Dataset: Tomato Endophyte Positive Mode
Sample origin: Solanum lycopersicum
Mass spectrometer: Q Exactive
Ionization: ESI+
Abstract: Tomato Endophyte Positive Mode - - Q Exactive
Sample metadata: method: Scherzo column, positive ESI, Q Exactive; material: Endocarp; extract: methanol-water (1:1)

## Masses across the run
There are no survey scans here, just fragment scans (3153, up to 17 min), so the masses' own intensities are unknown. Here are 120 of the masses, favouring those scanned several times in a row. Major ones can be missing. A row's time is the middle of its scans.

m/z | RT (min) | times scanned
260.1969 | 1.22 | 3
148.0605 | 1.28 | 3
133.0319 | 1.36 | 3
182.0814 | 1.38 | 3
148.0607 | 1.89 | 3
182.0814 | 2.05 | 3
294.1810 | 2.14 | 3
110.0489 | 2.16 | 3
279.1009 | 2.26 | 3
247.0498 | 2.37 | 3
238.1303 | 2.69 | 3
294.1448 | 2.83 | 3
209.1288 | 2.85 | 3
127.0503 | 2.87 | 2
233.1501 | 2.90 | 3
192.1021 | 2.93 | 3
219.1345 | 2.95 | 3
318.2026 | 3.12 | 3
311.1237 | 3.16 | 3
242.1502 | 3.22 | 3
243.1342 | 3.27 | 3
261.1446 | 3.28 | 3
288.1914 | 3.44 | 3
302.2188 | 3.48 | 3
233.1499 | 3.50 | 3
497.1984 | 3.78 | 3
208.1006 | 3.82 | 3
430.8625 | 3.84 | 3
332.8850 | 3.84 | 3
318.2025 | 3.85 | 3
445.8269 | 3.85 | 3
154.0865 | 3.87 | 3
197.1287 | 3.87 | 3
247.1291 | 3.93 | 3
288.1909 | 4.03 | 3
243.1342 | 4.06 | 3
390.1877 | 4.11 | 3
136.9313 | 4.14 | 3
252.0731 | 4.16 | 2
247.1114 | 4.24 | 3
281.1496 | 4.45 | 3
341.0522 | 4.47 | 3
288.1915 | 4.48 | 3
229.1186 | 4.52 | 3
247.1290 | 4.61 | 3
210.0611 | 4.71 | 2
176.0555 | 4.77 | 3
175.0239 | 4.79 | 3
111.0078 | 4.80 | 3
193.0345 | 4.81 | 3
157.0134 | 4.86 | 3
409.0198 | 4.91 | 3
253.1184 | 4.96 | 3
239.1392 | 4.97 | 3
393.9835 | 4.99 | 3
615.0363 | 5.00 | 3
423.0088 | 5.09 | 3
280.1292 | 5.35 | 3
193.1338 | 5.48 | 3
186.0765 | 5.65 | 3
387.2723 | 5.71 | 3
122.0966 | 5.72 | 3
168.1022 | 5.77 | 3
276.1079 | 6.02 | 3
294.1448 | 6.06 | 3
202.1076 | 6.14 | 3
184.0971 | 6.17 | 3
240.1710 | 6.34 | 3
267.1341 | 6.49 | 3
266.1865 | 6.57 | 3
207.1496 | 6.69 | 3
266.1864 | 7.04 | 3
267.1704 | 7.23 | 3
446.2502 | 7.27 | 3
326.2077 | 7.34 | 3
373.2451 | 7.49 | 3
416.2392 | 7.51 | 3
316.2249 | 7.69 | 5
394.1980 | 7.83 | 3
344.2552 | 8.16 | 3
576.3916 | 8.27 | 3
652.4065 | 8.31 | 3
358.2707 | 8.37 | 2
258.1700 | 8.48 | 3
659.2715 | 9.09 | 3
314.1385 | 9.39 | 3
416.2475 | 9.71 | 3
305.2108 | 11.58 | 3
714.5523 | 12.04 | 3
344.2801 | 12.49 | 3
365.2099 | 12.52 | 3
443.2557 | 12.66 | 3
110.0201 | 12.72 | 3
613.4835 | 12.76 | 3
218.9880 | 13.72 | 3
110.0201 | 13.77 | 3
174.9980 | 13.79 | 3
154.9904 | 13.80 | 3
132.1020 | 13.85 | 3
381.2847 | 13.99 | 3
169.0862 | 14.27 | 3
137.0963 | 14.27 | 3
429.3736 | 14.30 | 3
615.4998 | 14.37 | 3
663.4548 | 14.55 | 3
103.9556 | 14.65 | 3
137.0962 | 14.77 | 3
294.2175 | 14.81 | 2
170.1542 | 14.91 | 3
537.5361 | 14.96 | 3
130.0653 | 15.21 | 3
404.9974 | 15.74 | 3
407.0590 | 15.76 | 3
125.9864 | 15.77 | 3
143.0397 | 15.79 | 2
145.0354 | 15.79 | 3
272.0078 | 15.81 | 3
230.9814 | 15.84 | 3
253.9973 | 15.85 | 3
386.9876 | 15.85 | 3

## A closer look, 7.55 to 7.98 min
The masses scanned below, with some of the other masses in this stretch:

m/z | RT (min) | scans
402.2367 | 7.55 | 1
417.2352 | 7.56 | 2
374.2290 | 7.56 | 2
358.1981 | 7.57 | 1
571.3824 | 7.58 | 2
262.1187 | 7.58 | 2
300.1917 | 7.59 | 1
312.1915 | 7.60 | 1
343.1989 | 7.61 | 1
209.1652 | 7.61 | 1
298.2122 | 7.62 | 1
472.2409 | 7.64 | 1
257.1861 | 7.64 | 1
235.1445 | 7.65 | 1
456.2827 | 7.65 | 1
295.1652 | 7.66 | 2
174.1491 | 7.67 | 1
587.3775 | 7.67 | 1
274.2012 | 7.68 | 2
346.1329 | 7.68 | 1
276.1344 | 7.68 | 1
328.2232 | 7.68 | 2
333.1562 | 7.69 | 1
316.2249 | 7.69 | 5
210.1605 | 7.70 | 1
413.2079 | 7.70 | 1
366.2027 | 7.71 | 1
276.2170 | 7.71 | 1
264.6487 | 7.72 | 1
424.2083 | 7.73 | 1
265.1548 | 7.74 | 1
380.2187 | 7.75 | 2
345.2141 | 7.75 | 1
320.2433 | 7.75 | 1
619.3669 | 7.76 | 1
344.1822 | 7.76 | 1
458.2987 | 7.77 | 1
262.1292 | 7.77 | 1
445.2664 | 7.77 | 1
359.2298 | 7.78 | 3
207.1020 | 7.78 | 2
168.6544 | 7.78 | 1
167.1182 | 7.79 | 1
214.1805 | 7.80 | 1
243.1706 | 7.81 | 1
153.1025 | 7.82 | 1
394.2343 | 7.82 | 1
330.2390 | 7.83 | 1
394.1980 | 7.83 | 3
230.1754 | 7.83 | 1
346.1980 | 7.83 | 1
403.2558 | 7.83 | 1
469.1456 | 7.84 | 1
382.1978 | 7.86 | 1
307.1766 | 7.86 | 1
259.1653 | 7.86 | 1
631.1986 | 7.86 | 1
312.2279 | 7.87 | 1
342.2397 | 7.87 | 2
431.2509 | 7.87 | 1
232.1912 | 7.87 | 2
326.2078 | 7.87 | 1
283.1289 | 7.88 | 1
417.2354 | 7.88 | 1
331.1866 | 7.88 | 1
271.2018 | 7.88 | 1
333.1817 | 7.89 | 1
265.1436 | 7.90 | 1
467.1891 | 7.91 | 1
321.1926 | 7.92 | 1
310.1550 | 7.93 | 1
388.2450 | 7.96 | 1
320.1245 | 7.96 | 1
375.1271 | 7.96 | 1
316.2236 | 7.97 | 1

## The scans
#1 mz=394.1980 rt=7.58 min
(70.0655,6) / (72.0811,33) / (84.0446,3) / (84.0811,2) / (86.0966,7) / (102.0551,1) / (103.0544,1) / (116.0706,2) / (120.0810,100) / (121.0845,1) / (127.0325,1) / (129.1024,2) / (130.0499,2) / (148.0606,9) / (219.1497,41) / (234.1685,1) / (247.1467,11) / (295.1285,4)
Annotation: Fragments with one fitting formula: 120.0810 C8H10N+, 86.0966 C5H12N+, 72.0811 C4H10N+, 70.0655 C4H8N+. Commonly read as 120.0810 (phenylalanine immonium), though other structures fit. Formula candidates: C19H28N3O6+, score 0.36. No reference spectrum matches.

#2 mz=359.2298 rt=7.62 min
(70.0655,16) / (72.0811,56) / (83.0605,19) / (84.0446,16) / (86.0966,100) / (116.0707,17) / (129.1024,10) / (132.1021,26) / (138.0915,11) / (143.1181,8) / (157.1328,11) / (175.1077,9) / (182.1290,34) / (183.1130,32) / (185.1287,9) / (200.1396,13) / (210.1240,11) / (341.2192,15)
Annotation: Tentatively Gln-Val-Leu, CC(C)CC(NC(=O)C(NC(=O)C(N)CCC(N)=O)C(C)C)C(=O)O or a related isomer (C16H30N4O5, [M+H]+). Confidence 0.51.
Candidates for C16H30N4O5 [M+H]+, with the chance of each:
Gln-Val-Leu, CC(C)CC(NC(=O)C(NC(=O)C(N)CCC(N)=O)C(C)C)C(=O)O, p=33%
Gln-Val-Ile, CCC(C)C(NC(=O)C(NC(=O)C(N)CCC(N)=O)C(C)C)C(=O)O, p=12%
none of these, p=55%
Peaks:
70.0655: C4H8N+
72.0811: C4H10N+
83.0605: C4H7N2+
84.0446: C4H6NO+
86.0966: C5H12N+
116.0707: C5H10NO2+
129.1024: C6H13N2O+
132.1021: C6H14NO2+
138.0915: C8H12NO+
143.1181: C7H15N2O+
157.1328: C8H17N2O+
175.1077: C7H15N2O3+
182.1290: C9H16N3O+
183.1130: C9H15N2O2+
185.1287: C9H17N2O2+
200.1396: C9H18N3O2+
210.1240: C10H16N3O2+
341.2192: C16H29N4O4+ (loss of H2O)

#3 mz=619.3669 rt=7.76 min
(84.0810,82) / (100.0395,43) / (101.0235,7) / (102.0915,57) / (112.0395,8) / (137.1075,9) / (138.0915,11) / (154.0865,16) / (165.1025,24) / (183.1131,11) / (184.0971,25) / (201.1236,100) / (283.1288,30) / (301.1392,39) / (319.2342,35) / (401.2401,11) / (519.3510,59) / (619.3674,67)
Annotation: [M+H]+ of C27H50N6O10; best candidate, uncertain: Desferrioxamine G1, NCCCCCN(O)C(=O)CCC(O)=NCCCCCN(O)C(=O)CCC(O)=NCCCCCN(O)C(=O)CCC(=O)O. Confidence 0.60. Likely class: Fatty Acyls.
Candidates for C27H50N6O10 [M+H]+, with the chance of each:
Desferrioxamine G1, NCCCCCN(O)C(=O)CCC(O)=NCCCCCN(O)C(=O)CCC(O)=NCCCCCN(O)C(=O)CCC(=O)O, p=60%
none of these, p=40%
Peaks:
84.0810: C5H10N+
100.0395: C4H6NO2+
101.0235: C4H5O3+
102.0915: C5H12NO+
112.0395: C5H6NO2+
137.1075: C8H13N2+
138.0915: C8H12NO+
154.0865: C8H12NO2+
165.1025: C9H13N2O+
183.1131: C9H15N2O2+
184.0971: C9H14NO3+
201.1236: C9H17N2O3+
283.1288: C13H19N2O5+
301.1392: C13H21N2O6+
319.2342: C14H31N4O4+
519.3510: C23H47N6O7+
619.3674: C27H51N6O10+ (precursor)

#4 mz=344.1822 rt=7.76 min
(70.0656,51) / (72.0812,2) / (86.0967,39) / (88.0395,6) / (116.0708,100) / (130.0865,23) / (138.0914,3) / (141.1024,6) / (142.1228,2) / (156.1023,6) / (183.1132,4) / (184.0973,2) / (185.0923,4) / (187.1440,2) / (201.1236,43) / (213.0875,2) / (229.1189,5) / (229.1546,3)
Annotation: Tentatively Asp-Ile-Pro, CCC(C)C(NC(=O)C(N)CC(=O)O)C(=O)N1CCCC1C(=O)O or a related isomer (C15H25N3O6, [M+H]+). Confidence 0.57. Likely class: Carboxylic acids and derivatives.
Peaks:
70.0656: C4H8N+
86.0967: C5H12N+
88.0395: C3H6NO2+
116.0708: C5H10NO2+
130.0865: C6H12NO2+
141.1024: C7H13N2O+
156.1023: C8H14NO2+
185.0923: C8H13N2O3+
201.1236: C9H17N2O3+
229.1189: C10H17N2O4+

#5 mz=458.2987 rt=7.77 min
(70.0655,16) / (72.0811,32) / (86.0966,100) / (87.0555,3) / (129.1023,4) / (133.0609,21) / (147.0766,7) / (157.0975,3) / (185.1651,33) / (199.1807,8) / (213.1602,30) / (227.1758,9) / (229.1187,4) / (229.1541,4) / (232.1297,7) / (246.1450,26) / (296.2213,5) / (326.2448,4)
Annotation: C21H40N5O6+; most likely C21H39N5O6 as [M+H]+. No structure assigned. Confidence 0.97.
Peaks:
70.0655: C4H8N+
72.0811: C4H10N+
86.0966: C5H12N+
129.1023: C6H13N2O+
133.0609: C4H9N2O3+
147.0766: C5H11N2O3+
185.1651: C10H21N2O+
199.1807: C11H23N2O+
213.1602: C11H21N2O2+
227.1758: C12H23N2O2+
229.1187: C10H17N2O4+
232.1297: C9H18N3O4+
246.1450: C10H20N3O4+

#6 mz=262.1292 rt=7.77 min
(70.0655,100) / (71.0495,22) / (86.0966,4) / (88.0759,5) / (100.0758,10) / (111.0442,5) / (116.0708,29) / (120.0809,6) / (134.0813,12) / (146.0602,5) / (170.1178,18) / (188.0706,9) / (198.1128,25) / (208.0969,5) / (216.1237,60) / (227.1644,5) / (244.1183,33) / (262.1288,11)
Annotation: C11H20NO6+; most likely C11H19NO6 as [M+H]+. No structure assigned. Confidence 0.97. Likely class: Carboxylic acids and derivatives.
Peaks:
70.0655: C4H8N+
71.0495: C4H7O+
86.0966: C5H12N+
88.0759: C4H10NO+
100.0758: C5H10NO+
111.0442: C6H7O2+
116.0708: C5H10NO2+
120.0809: C8H10N+
134.0813: C5H12NO3+
146.0602: C9H8NO+
170.1178: C9H16NO2+ (loss of C2H4O4)
198.1128: C10H16NO3+ (loss of CH2O2 + H2O)
208.0969: C11H14NO3+ (loss of 3 H2O)
216.1237: C10H18NO4+ (loss of CH2O2)
244.1183: C11H18NO5+ (loss of H2O)
262.1288: C11H20NO6+ (precursor)

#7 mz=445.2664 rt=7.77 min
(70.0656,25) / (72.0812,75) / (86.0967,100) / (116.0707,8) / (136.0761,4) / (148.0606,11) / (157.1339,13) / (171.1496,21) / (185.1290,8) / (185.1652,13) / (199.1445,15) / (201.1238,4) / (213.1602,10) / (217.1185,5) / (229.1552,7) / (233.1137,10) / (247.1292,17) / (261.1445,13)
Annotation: C20H37N4O7+; most likely C20H36N4O7 as [M+H]+. No structure assigned. Confidence 0.96.
Peaks:
70.0656: C4H8N+
72.0812: C4H10N+
86.0967: C5H12N+
116.0707: C5H10NO2+
136.0761: C8H10NO+
148.0606: C5H10NO4+
157.1339: C8H17N2O+
171.1496: C9H19N2O+
185.1290: C9H17N2O2+
185.1652: C10H21N2O+
199.1445: C10H19N2O2+
201.1238: C9H17N2O3+
213.1602: C11H21N2O2+
217.1185: C9H17N2O4+
229.1552: C11H21N2O3+
233.1137: C9H17N2O5+
247.1292: C10H19N2O5+
261.1445: C11H21N2O5+

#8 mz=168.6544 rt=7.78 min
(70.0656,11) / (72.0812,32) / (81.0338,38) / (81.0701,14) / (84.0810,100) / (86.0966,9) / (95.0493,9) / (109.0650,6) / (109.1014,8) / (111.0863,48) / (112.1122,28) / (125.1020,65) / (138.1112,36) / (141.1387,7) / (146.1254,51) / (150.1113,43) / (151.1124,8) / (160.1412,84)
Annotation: No formula scored well. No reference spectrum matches.

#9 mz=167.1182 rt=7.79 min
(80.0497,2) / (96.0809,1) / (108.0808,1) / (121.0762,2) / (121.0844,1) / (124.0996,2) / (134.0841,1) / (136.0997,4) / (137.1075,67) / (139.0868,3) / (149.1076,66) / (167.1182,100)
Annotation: C9H15N2O+; most likely C9H14N2O as [M+H]+. No structure assigned. Confidence 0.95.
Candidates for C9H14N2O [M+H]+, with the chance of each:
2-(3,5,6-trimethylpyrazin-2-yl)ethanol, Cc1nc(C)c(CCO)nc1C, p=18%
none of these, p=82%
Peaks:
137.1075: C8H13N2+ (loss of CH2O)
149.1076: C9H13N2+ (loss of H2O)
167.1182: C9H15N2O+ (precursor)

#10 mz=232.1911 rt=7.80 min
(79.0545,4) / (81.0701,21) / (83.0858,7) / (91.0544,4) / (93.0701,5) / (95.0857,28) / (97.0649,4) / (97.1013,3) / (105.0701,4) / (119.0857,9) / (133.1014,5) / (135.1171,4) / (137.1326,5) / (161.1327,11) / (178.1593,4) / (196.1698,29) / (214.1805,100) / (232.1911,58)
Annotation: C12H26NO3+; most likely C12H25NO3 as [M+H]+. No structure assigned. Confidence 0.80.
Peaks:
81.0701: C6H9+
83.0858: C6H11+
93.0701: C7H9+
95.0857: C7H11+
119.0857: C9H11+
133.1014: C10H13+
137.1326: C10H17+
161.1327: C12H17+
178.1593: C12H20N+ (loss of 3 H2O)
196.1698: C12H22NO+ (loss of 2 H2O)
214.1805: C12H24NO2+ (loss of H2O)
232.1911: C12H26NO3+ (precursor)

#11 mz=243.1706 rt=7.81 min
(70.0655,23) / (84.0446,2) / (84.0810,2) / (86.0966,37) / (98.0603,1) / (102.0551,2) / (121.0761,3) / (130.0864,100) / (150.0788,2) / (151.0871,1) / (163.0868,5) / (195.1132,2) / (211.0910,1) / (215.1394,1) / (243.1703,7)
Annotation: C12H23N2O3+; most likely C12H22N2O3 as [M+H]+. No structure assigned. Confidence 0.98. Likely class: Carboxylic acids and derivatives.
Peaks:
70.0655: C4H8N+
86.0966: C5H12N+
130.0864: C6H12NO2+
163.0868: C9H11N2O+
243.1703: C12H23N2O3+ (precursor)

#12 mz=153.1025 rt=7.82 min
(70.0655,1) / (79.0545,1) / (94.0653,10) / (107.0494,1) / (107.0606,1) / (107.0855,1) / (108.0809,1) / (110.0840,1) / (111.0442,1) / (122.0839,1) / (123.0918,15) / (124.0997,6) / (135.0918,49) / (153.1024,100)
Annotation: C8H13N2O+; most likely C8H12N2O as [M+H]+. No structure assigned. Confidence 0.94.
Peaks:
94.0653: C6H8N+ (loss of C2H5NO)
123.0918: C7H11N2+ (loss of CH2O)
135.0918: C8H11N2+ (loss of H2O)
153.1024: C8H13N2O+ (precursor)

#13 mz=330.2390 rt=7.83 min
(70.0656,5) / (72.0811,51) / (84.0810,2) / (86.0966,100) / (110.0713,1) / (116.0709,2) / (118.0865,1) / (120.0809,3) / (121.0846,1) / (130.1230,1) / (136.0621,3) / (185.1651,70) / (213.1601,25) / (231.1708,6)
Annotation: C16H32N3O4+; most likely C16H31N3O4 as [M+H]+. No structure assigned. Confidence 1.00. Likely class: Polypeptides.
Candidates for C16H31N3O4 [M+H]+, with the chance of each:
Leu-Val-Val, CC(C)CC(N)C(=O)NC(C(=O)NC(C(=O)O)C(C)C)C(C)C, p=11%
Ile-Val-Val, CCC(C)C(N)C(=O)NC(C(=O)NC(C(=O)O)C(C)C)C(C)C, p=5%
Val-Ile-Val, CCC(C)C(NC(=O)C(N)C(C)C)C(=O)NC(C(=O)O)C(C)C, p=5%
Val-Leu-Val, CC(C)CC(NC(=O)C(N)C(C)C)C(=O)NC(C(=O)O)C(C)C, p=3%
none of these, p=76%
Peaks:
70.0656: C4H8N+
72.0811: C4H10N+
86.0966: C5H12N+
185.1651: C10H21N2O+
213.1601: C11H21N2O2+
231.1708: C11H23N2O3+ (loss of C5H9NO)

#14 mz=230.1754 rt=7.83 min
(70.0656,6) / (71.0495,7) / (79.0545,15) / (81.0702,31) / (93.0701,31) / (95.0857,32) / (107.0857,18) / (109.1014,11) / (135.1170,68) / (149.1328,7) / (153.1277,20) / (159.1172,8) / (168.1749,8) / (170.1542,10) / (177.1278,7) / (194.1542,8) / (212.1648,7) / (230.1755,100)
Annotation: C12H24NO3+; most likely C12H23NO3 as [M+H]+. No structure assigned. Confidence 0.79.
Peaks:
70.0656: C4H8N+
71.0495: C4H7O+
79.0545: C6H7+
81.0702: C6H9+
93.0701: C7H9+
95.0857: C7H11+
107.0857: C8H11+
109.1014: C8H13+
135.1170: C10H15+
149.1328: C11H17+
153.1277: C10H17O+ (loss of C2H7NO2)
159.1172: C12H15+
168.1749: C11H22N+ (loss of CH2O3)
170.1542: C10H20NO+ (loss of C2H4O2)
177.1278: C12H17O+ (loss of 2 H2O + NH3)
194.1542: C12H20NO+ (loss of 2 H2O)
212.1648: C12H22NO2+ (loss of H2O)
230.1755: C12H24NO3+ (precursor)

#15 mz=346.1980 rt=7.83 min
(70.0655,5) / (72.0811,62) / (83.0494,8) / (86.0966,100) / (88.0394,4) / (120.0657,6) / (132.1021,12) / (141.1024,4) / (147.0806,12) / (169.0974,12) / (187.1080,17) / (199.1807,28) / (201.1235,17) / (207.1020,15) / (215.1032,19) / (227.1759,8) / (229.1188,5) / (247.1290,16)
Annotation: Tentatively Val-Asp-Ile, CCC(C)C(NC(=O)C(CC(=O)O)NC(=O)C(N)C(C)C)C(=O)O or a related isomer (C15H27N3O6, [M+H]+). Confidence 0.52. Likely class: Polypeptides.
Candidates for C15H27N3O6 [M+H]+, with the chance of each:
Val-Asp-Ile, CCC(C)C(NC(=O)C(CC(=O)O)NC(=O)C(N)C(C)C)C(=O)O, p=14%
Val-Asp-Leu, CC(C)CC(NC(=O)C(CC(=O)O)NC(=O)C(N)C(C)C)C(=O)O, p=6%
none of these, p=80%
Peaks:
70.0655: C4H8N+
72.0811: C4H10N+
83.0494: C5H7O+
86.0966: C5H12N+
88.0394: C3H6NO2+
120.0657: C4H10NO3+
132.1021: C6H14NO2+
147.0806: C10H11O+
169.0974: C8H13N2O2+
187.1080: C8H15N2O3+
199.1807: C11H23N2O+
201.1235: C9H17N2O3+
207.1020: C12H15O3+
215.1032: C9H15N2O4+
227.1759: C12H23N2O2+
229.1188: C10H17N2O4+
247.1290: C10H19N2O5+ (loss of C5H9NO)

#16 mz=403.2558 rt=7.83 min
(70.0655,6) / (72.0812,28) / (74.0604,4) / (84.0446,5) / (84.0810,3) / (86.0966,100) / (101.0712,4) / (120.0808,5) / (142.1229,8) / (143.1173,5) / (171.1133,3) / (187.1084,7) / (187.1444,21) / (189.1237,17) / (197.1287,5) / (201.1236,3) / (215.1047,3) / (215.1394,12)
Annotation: C18H35N4O6+; most likely C18H34N4O6 as [M+H]+. No structure assigned. Confidence 0.90.
Peaks:
70.0655: C4H8N+
72.0812: C4H10N+
74.0604: C3H8NO+
84.0446: C4H6NO+
86.0966: C5H12N+
120.0808: C8H10N+
142.1229: C8H16NO+
143.1173: C7H15N2O+
187.1084: C8H15N2O3+
187.1444: C9H19N2O2+
189.1237: C8H17N2O3+
197.1287: C10H17N2O2+
215.1394: C10H19N2O3+

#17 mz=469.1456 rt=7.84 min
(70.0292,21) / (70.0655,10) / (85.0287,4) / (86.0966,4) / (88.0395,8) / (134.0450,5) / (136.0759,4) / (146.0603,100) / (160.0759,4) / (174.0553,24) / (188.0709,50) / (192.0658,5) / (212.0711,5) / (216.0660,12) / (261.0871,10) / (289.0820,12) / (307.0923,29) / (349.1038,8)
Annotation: C20H25N2O11+; most likely C20H24N2O11 as [M+H]+. No structure assigned. Confidence 1.00.
Candidates for C20H24N2O11 [M+H]+, with the chance of each:
O=C(O)CC(NC(=O)CC1C(=O)N(C2OC(CO)C(O)C(O)C2O)c2ccccc21)C(=O)O, p=19%
none of these, p=81%
Peaks:
70.0292: C3H4NO+
70.0655: C4H8N+
85.0287: C4H5O2+
88.0395: C3H6NO2+
134.0450: C4H8NO4+
136.0759: C8H10NO+
146.0603: C9H8NO+
174.0553: C10H8NO2+
188.0709: C11H10NO2+
192.0658: C10H10NO3+
212.0711: C13H10NO2+
216.0660: C12H10NO3+
261.0871: C13H13N2O4+
289.0820: C14H13N2O5+
307.0923: C14H15N2O6+
349.1038: C16H17N2O7+

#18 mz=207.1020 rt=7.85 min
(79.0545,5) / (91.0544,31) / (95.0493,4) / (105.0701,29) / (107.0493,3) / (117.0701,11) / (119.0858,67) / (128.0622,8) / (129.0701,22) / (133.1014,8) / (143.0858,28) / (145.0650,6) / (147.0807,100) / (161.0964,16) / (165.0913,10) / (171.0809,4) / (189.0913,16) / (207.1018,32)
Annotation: The ion is C12H15O3+. Confidence 1.00.
Peaks:
79.0545: C6H7+
91.0544: C7H7+
95.0493: C6H7O+
105.0701: C8H9+
117.0701: C9H9+ (loss of C3H6O3)
119.0858: C9H11+ (loss of C3H4O3)
129.0701: C10H9+ (loss of C2H6O3)
133.1014: C10H13+ (loss of C2H2O3)
143.0858: C11H11+ (loss of CH2O2 + H2O)
145.0650: C10H9O+ (loss of C2H6O2)
147.0807: C10H11O+ (loss of C2H4O2)
161.0964: C11H13O+ (loss of CH2O2)
165.0913: C10H13O2+ (loss of C2H2O)
171.0809: C12H11O+ (loss of 2 H2O)
189.0913: C12H13O2+ (loss of H2O)
207.1018: C12H15O3+ (precursor)

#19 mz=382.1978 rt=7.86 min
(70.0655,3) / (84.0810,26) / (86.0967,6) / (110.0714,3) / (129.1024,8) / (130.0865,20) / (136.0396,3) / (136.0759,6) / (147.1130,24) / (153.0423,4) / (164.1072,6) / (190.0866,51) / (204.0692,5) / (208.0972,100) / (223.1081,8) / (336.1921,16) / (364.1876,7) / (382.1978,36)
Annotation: C18H28N3O6+; most likely C18H27N3O6 as [M+H]+. No structure assigned. Confidence 0.99. Likely class: Carboxylic acids and derivatives.
Peaks:
84.0810: C5H10N+
86.0967: C5H12N+
129.1024: C6H13N2O+
130.0865: C6H12NO2+
136.0759: C8H10NO+
147.1130: C6H15N2O2+
164.1072: C10H14NO+
190.0866: C11H12NO2+
208.0972: C11H14NO3+
223.1081: C11H15N2O3+
336.1921: C17H26N3O4+ (loss of CH2O2)
364.1876: C18H26N3O5+ (loss of H2O)
382.1978: C18H28N3O6+ (precursor)

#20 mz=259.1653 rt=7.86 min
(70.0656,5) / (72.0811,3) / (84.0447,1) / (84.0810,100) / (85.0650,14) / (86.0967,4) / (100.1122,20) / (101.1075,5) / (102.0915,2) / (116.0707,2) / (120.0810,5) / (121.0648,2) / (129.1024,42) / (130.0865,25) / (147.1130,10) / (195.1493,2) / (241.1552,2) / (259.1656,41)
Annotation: Level 3: related to the [M+H]+ ion of a known compound, CCCC=CC(=O)NC(CCCCN)C(=O)O, with +O (+15.9949 Da). Ion C12H23N2O4+, neutral C12H22N2O4. Most simply an extra oxygen (hydroxylated or oxidized form), position undetermined. The scaffold is a hypothesis.
Peaks:
70.0656: C4H8N+
72.0811: C4H10N+
84.0447: C4H6NO+
84.0810: C5H10N+
85.0650: C5H9O+
86.0967: C5H12N+
101.1075: C5H13N2+
102.0915: C5H12NO+
129.1024: C6H13N2O+
130.0865: C6H12NO2+
147.1130: C6H15N2O2+
241.1552: C12H21N2O3+ (loss of H2O)
259.1656: C12H23N2O4+ (precursor)

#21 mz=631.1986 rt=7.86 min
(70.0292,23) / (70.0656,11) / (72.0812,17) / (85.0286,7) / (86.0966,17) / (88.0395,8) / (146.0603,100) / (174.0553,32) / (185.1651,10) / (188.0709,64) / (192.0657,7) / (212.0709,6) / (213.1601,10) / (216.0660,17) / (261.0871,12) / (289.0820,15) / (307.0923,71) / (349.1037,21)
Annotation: Tentatively O=C(O)CC(NC(=O)CC1C(=O)N(C2OC(CO)C(OC3OC(CO)C(O)C(O)C3O)C(O)C2O)c2ccccc21)C(=O)O or a related isomer (C26H34N2O16, [M+H]+). Confidence 0.51.
Candidates for C26H34N2O16 [M+H]+, with the chance of each:
O=C(O)CC(NC(=O)CC1C(=O)N(C2OC(CO)C(OC3OC(CO)C(O)C(O)C3O)C(O)C2O)c2ccccc21)C(=O)O, p=35%
none of these, p=65%
Peaks:
70.0292: C3H4NO+
70.0656: C4H8N+
72.0812: C4H10N+
85.0286: C4H5O2+
86.0966: C5H12N+
88.0395: C3H6NO2+
146.0603: C9H8NO+
174.0553: C10H8NO2+
185.1651: C10H21N2O+
188.0709: C11H10NO2+
192.0657: C10H10NO3+
212.0709: C13H10NO2+
213.1601: C11H21N2O2+
216.0660: C12H10NO3+
261.0871: C13H13N2O4+
289.0820: C14H13N2O5+
307.0923: C14H15N2O6+
349.1037: C16H17N2O7+

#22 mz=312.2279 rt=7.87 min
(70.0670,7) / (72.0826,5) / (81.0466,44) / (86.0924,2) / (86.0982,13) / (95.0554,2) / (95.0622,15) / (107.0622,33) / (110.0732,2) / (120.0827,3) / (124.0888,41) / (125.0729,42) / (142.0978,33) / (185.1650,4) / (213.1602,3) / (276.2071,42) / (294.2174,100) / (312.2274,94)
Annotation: Precursor loses H2O to 294.2174, 2 H2O to 276.2071. Fragments with one fitting formula: 142.0978 C6H12N3O+. No formula scored well. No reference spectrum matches.

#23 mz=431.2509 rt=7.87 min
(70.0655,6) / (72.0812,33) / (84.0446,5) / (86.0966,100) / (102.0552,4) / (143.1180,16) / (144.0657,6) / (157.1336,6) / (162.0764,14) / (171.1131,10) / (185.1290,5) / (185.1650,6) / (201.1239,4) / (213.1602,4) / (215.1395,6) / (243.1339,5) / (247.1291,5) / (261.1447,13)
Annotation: C19H35N4O7+; most likely C19H34N4O7 as [M+H]+. No structure assigned. Confidence 0.98.
Peaks:
70.0655: C4H8N+
72.0812: C4H10N+
84.0446: C4H6NO+
86.0966: C5H12N+
102.0552: C4H8NO2+
143.1180: C7H15N2O+
144.0657: C6H10NO3+
157.1336: C8H17N2O+
162.0764: C6H12NO4+
171.1131: C8H15N2O2+
185.1290: C9H17N2O2+
185.1650: C10H21N2O+
201.1239: C9H17N2O3+
213.1602: C11H21N2O2+
215.1395: C10H19N2O3+
243.1339: C11H19N2O4+
247.1291: C10H19N2O5+
261.1447: C11H21N2O5+

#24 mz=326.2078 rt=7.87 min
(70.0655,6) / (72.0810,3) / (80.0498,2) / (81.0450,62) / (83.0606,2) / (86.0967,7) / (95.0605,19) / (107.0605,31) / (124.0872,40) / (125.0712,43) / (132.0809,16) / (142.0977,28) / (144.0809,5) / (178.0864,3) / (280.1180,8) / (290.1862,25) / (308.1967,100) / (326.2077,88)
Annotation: C16H28N3O4+; most likely C16H27N3O4 as [M+H]+. No structure assigned. Confidence 0.91. Likely class: Fatty Acyls.
Peaks:
70.0655: C4H8N+
81.0450: C4H5N2+
86.0967: C5H12N+
95.0605: C5H7N2+
107.0605: C6H7N2+
124.0872: C6H10N3+
125.0712: C6H9N2O+
132.0809: C9H10N+
142.0977: C6H12N3O+
144.0809: C10H10N+
290.1862: C16H24N3O2+ (loss of 2 H2O)
308.1967: C16H26N3O3+ (loss of H2O)
326.2077: C16H28N3O4+ (precursor)

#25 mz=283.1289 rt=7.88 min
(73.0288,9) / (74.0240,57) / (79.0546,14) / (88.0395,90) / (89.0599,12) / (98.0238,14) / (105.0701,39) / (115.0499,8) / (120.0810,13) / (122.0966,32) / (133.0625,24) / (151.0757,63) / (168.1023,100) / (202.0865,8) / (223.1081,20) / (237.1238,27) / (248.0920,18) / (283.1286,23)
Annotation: C13H19N2O5+; most likely C13H18N2O5 as [M+H]+. No structure assigned. Confidence 0.98. Likely class: Carboxylic acids and derivatives.
Candidates for C13H18N2O5 [M+H]+, with the chance of each:
NC(CC(=O)O)C(=O)NC(CC1=CCC=CC1)C(=O)O, p=43%
NC(CC(=O)O)C(=O)OC(=O)C(N)CC1=CCC=CC1, p=4%
NC(CC1=CC(C(=O)C(N)CC(=O)O)C=CC1)C(=O)O, p=3%
none of these, p=50%
Peaks:
73.0288: C3H5O2+
74.0240: C2H4NO2+
79.0546: C6H7+
88.0395: C3H6NO2+
89.0599: C4H9O2+
98.0238: C4H4NO2+
105.0701: C8H9+
115.0499: C4H7N2O2+
120.0810: C8H10N+
122.0966: C8H12N+
151.0757: C9H11O2+
168.1023: C9H14NO2+
202.0865: C12H12NO2+
223.1081: C11H15N2O3+ (loss of C2H4O2)
237.1238: C12H17N2O3+ (loss of CH2O2)
248.0920: C13H14NO4+ (loss of H2O + NH3)
283.1286: C13H19N2O5+ (precursor)

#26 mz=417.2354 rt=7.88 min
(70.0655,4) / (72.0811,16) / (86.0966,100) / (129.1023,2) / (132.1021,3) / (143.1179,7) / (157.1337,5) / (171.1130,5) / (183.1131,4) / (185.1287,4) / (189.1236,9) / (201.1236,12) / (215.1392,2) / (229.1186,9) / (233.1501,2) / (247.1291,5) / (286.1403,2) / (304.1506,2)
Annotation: C18H33N4O7+; most likely C18H32N4O7 as [M+H]+. No structure assigned. Confidence 0.97. Likely class: Polypeptides.
Peaks:
72.0811: C4H10N+
86.0966: C5H12N+
143.1179: C7H15N2O+
157.1337: C8H17N2O+
171.1130: C8H15N2O2+
189.1236: C8H17N2O3+
201.1236: C9H17N2O3+
229.1186: C10H17N2O4+
247.1291: C10H19N2O5+

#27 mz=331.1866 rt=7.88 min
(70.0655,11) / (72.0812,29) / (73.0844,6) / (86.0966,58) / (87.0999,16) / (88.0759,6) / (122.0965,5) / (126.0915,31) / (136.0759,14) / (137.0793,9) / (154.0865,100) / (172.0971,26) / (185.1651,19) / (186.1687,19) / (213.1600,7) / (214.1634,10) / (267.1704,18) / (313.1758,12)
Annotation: C15H27N2O6+; most likely C15H26N2O6 as [M+H]+. No structure assigned. Confidence 0.90. Likely class: Carboxylic acids and derivatives.
Peaks:
70.0655: C4H8N+
72.0812: C4H10N+
86.0966: C5H12N+
88.0759: C4H10NO+
122.0965: C8H12N+
126.0915: C7H12NO+
136.0759: C8H10NO+
154.0865: C8H12NO2+
172.0971: C8H14NO3+
185.1651: C10H21N2O+
213.1600: C11H21N2O2+
267.1704: C14H23N2O3+ (loss of CH2O2 + H2O)
313.1758: C15H25N2O5+ (loss of H2O)

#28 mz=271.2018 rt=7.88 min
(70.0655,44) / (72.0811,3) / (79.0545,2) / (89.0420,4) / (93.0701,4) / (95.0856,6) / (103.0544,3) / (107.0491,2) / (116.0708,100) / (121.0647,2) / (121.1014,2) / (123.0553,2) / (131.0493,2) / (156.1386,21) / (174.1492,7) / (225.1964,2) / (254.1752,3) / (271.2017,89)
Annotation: C14H27N2O3+; most likely C14H26N2O3 as [M+H]+. No structure assigned. Confidence 0.99. Likely class: Carboxylic acids and derivatives.
Candidates for C14H26N2O3 [M+H]+, with the chance of each:
NCCCCCCCCC(=O)N1CCCC1C(=O)O (in silico), p=17%
C=CCC(NC(=O)CCC(CCN)C(C)C)C(=O)O, p=3%
none of these, p=80%
Peaks:
70.0655: C4H8N+
95.0856: C7H11+
116.0708: C5H10NO2+
156.1386: C9H18NO+
174.1492: C9H20NO2+ (loss of C5H7NO)
271.2017: C14H27N2O3+ (precursor)

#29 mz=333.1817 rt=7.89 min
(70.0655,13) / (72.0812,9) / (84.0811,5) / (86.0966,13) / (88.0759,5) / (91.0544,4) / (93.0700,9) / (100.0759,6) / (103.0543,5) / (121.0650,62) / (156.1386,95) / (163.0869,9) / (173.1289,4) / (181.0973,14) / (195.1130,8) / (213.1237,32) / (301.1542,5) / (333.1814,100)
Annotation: Ion formula probably C18H25N2O4+. Confidence 0.55.
Peaks:
70.0655: C4H8N+
72.0812: C4H10N+
84.0811: C5H10N+
86.0966: C5H12N+
88.0759: C4H10NO+
91.0544: C7H7+
93.0700: C7H9+
100.0759: C5H10NO+
103.0543: C8H7+
121.0650: C8H9O+
156.1386: C9H18NO+
163.0869: C9H11N2O+
181.0973: C9H13N2O2+
195.1130: C10H15N2O2+
213.1237: C10H17N2O3+
301.1542: C17H21N2O3+ (loss of CH4O)
333.1814: C18H25N2O4+ (precursor)

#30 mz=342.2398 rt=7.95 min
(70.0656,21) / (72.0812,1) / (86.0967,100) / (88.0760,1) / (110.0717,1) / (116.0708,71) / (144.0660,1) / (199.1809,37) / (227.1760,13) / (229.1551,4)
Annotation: Tentatively Ile-Ile-Pro, CCC(C)C(N)C(=O)NC(C(=O)N1CCCC1C(=O)O)C(C)CC or a related isomer (C17H31N3O4, [M+H]+). Confidence 0.53. Likely class: Carboxylic acids and derivatives.
Candidates for C17H31N3O4 [M+H]+, with the chance of each:
Ile-Ile-Pro, CCC(C)C(N)C(=O)NC(C(=O)N1CCCC1C(=O)O)C(C)CC, p=25%
Ile-Leu-Pro, CCC(C)C(N)C(=O)NC(CC(C)C)C(=O)N1CCCC1C(=O)O, p=8%
Leu-Ile-Pro, CCC(C)C(NC(=O)C(N)CC(C)C)C(=O)N1CCCC1C(=O)O, p=5%
Leu-Leu-Pro, CC(C)CC(N)C(=O)NC(CC(C)C)C(=O)N1CCCC1C(=O)O, p=5%
none of these, p=57%
Peaks:
70.0656: C4H8N+
86.0967: C5H12N+
116.0708: C5H10NO2+
199.1809: C11H23N2O+
227.1760: C12H23N2O2+

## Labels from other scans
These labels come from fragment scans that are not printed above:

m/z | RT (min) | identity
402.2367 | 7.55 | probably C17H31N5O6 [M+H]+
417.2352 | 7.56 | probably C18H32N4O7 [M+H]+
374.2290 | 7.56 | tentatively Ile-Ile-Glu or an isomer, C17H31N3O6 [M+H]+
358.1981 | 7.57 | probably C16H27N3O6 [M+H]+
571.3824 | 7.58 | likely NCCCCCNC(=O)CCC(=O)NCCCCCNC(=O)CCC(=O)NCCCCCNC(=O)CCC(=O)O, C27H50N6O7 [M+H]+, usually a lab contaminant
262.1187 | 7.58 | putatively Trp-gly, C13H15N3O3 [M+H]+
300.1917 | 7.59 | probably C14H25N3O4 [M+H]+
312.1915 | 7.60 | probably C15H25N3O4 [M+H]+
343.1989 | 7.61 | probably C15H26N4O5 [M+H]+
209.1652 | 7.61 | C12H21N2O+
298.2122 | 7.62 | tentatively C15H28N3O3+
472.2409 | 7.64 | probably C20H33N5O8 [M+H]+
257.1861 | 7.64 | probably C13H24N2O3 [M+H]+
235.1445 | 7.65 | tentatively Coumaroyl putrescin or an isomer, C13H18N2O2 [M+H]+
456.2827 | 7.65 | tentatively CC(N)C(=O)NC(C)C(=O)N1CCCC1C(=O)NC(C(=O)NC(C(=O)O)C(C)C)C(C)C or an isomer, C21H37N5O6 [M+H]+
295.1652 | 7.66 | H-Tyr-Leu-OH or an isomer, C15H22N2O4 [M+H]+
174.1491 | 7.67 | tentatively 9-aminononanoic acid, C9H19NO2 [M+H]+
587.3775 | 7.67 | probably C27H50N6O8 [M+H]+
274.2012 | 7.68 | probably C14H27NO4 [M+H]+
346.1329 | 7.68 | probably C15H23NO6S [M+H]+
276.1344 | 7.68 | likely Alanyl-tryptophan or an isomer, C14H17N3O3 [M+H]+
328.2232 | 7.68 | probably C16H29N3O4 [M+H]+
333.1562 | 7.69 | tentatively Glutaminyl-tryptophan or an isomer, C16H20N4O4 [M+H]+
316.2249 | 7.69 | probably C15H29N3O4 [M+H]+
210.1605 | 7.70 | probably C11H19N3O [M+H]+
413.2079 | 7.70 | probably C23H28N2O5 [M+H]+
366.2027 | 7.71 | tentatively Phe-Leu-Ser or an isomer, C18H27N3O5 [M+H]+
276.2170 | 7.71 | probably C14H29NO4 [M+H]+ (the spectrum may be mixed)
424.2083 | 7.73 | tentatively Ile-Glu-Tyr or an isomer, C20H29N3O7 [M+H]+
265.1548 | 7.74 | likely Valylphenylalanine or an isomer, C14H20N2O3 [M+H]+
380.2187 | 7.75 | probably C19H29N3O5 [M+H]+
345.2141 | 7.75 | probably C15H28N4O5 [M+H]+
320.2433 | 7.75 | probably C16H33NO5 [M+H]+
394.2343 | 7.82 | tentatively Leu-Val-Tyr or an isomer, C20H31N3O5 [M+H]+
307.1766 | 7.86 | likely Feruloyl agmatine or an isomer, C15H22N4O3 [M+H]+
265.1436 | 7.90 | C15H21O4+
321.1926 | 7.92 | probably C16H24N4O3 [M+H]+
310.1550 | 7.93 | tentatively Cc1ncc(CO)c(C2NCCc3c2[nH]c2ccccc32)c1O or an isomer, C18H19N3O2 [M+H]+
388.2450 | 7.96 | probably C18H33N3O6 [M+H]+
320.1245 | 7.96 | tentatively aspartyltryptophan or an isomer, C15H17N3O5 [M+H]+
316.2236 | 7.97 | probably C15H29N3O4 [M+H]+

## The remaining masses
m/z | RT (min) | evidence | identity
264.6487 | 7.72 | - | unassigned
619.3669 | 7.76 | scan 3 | tentatively Desferrioxamine G1, C27H50N6O10 [M+H]+
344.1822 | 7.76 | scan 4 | tentatively Asp-Ile-Pro or an isomer, C15H25N3O6 [M+H]+
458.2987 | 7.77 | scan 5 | probably C21H39N5O6 [M+H]+
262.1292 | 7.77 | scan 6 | probably C11H19NO6 [M+H]+
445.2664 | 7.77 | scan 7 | probably C20H36N4O7 [M+H]+
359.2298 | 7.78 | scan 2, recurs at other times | tentatively Gln-Val-Leu or an isomer, C16H30N4O5 [M+H]+ (perhaps background, or a peak's tail)
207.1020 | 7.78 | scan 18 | C12H15O3+
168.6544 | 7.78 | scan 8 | unassigned
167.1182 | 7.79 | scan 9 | probably C9H14N2O [M+H]+
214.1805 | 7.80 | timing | probably [M+H-H2O]+ of the molecule that gives 232.1912 (C12H25NO3)
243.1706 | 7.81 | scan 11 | probably C12H22N2O3 [M+H]+
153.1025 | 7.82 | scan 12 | probably C8H12N2O [M+H]+
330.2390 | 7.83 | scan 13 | probably C16H31N3O4 [M+H]+
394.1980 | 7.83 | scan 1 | unassigned
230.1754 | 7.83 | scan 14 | probably C12H23NO3 [M+H]+
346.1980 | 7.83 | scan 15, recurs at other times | tentatively Val-Asp-Ile or an isomer, C15H27N3O6 [M+H]+ (perhaps background, or a peak's tail)
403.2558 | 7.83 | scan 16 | probably C18H34N4O6 [M+H]+
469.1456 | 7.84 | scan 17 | probably C20H24N2O11 [M+H]+
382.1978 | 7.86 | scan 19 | probably C18H27N3O6 [M+H]+
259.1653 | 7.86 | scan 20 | probably C12H22N2O4 [M+H]+
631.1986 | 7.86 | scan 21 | tentatively O=C(O)CC(NC(=O)CC1C(=O)N(C2OC(CO)C(OC3OC(CO)C(O)C(O)C3O)C(O)C2O)c2ccccc21)C(=O)O or an isomer, C26H34N2O16 [M+H]+
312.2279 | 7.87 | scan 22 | unassigned
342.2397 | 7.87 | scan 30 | tentatively Ile-Ile-Pro or an isomer, C17H31N3O4 [M+H]+
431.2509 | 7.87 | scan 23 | probably C19H34N4O7 [M+H]+
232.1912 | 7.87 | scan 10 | probably C12H25NO3 [M+H]+
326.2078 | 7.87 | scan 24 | probably C16H27N3O4 [M+H]+
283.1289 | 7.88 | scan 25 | probably C13H18N2O5 [M+H]+
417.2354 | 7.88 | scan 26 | probably C18H32N4O7 [M+H]+
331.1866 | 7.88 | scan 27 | probably C15H26N2O6 [M+H]+
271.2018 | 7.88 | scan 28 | probably C14H26N2O3 [M+H]+
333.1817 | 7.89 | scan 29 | tentatively C18H25N2O4+
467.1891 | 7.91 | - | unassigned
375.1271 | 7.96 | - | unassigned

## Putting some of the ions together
- At 7.87 min, 2 masses probably come from one molecule, C12H25NO3: 232.1912 [M+H]+ and 214.1805 [M+H-H2O]+.